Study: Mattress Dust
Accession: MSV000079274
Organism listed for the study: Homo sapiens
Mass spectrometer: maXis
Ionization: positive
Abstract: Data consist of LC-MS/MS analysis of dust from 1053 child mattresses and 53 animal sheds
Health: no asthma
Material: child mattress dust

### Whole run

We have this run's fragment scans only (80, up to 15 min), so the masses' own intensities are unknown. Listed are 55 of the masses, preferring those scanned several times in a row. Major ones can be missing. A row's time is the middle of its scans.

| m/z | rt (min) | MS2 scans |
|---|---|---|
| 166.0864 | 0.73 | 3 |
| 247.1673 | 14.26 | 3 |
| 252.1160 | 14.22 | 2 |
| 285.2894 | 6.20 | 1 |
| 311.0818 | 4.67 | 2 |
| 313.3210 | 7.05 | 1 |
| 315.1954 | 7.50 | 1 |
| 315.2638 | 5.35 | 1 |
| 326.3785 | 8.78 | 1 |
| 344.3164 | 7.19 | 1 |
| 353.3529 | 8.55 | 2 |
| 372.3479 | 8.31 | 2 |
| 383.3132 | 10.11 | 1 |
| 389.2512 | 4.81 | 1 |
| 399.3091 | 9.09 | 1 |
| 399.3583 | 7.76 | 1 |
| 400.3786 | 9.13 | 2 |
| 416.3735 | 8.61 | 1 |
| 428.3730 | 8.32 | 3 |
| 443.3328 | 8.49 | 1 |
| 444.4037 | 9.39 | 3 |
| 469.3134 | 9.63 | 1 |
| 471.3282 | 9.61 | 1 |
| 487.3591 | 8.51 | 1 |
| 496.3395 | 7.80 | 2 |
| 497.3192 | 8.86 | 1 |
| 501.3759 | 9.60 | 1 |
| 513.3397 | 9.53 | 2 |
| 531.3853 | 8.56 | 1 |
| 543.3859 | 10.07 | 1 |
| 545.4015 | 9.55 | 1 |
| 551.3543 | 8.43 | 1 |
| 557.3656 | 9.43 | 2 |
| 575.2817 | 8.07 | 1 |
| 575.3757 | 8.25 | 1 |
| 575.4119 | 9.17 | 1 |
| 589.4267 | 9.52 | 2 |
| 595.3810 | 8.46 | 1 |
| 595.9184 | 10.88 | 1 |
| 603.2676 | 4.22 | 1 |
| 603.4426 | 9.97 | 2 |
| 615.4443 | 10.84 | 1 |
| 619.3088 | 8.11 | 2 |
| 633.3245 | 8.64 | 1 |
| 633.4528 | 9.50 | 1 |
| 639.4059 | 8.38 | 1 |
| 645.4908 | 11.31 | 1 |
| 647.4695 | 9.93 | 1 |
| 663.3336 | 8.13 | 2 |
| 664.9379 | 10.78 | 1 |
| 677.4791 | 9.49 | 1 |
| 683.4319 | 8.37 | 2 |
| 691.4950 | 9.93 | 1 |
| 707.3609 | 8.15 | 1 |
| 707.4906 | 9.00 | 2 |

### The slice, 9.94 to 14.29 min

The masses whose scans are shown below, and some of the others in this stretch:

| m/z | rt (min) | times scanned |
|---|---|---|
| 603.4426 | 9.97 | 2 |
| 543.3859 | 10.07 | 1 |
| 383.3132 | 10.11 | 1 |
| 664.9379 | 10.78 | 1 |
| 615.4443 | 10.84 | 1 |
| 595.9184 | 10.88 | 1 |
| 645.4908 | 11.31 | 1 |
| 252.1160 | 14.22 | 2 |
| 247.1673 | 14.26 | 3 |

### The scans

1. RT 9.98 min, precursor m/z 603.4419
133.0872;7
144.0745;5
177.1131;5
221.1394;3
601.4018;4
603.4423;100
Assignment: C31H64NaO9+; most likely C31H64O9 as [M+Na]+. No structure assigned. This scan alone may not settle the call.
Ranked candidates for C31H64O9 [M+Na]+: CCCCCCCCCCCCCOCCOCCOCCOCCOCCOCCOCCOCCOCC, p=0.12; CCCCCCCCCCCCCCCOCCOCCOCCOCCOCCOCCOCCOCCO, p=0.04; CCCCCCCCCCCCOCC(C)OCC(C)OCC(C)OCCOCCOCCOCCOCCO, p=0.03; something else, p=0.81

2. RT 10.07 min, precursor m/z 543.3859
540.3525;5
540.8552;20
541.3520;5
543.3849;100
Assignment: The ion is C28H56NaO8+. Another ion of the same compound would help confirm this.

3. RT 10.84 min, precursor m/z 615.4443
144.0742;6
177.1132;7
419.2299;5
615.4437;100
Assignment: [M+Na]+ of C32H64O9; a weak lead is CCCCCCCCCCCCCCCCCC(=O)OCCOCCOCCOCCOCCOCCOCCO or something close to it. Class: Fatty Acyls. Another ion of the same compound would help confirm this.
Peak assignments: m/z 615.4437 C32H64NaO9+ precursor; m/z 419.2299 C18H36NaO9+

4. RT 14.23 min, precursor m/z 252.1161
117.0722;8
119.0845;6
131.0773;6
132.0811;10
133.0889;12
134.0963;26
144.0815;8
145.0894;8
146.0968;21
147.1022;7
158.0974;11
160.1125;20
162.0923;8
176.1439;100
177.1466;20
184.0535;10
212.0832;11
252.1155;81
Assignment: By mass alone: 160.1125 C11H14N+. Tentative formulas, best first: C12H18N3OS+ 0.37.

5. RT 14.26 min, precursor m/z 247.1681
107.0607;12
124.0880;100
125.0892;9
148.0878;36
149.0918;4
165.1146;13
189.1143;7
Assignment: Best ion formula, uncertain: C12H19N6+.
Peak assignments: m/z 189.1143 C10H13N4+ (C2H6N2 lost); m/z 165.1146 C8H13N4+ (C4H6N2 lost); m/z 148.0878 C8H10N3+ (C4H9N3 lost); m/z 124.0880 C6H10N3+; m/z 107.0607 C6H7N2+

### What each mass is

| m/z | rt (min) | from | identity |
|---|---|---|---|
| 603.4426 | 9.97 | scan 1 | probably C31H64O9 [M+Na]+ |
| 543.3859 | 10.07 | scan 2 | probably C28H56NaO8+ |
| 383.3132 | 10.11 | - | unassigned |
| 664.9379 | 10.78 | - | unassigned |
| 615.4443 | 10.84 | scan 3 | tentatively CCCCCCCCCCCCCCCCCC(=O)OCCOCCOCCOCCOCCOCCOCCO or an isomer, C32H64O9 [M+Na]+, usually a lab contaminant |
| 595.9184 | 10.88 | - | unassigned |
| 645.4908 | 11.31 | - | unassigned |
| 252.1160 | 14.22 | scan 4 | unassigned |
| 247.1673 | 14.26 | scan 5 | tentatively C12H19N6+ |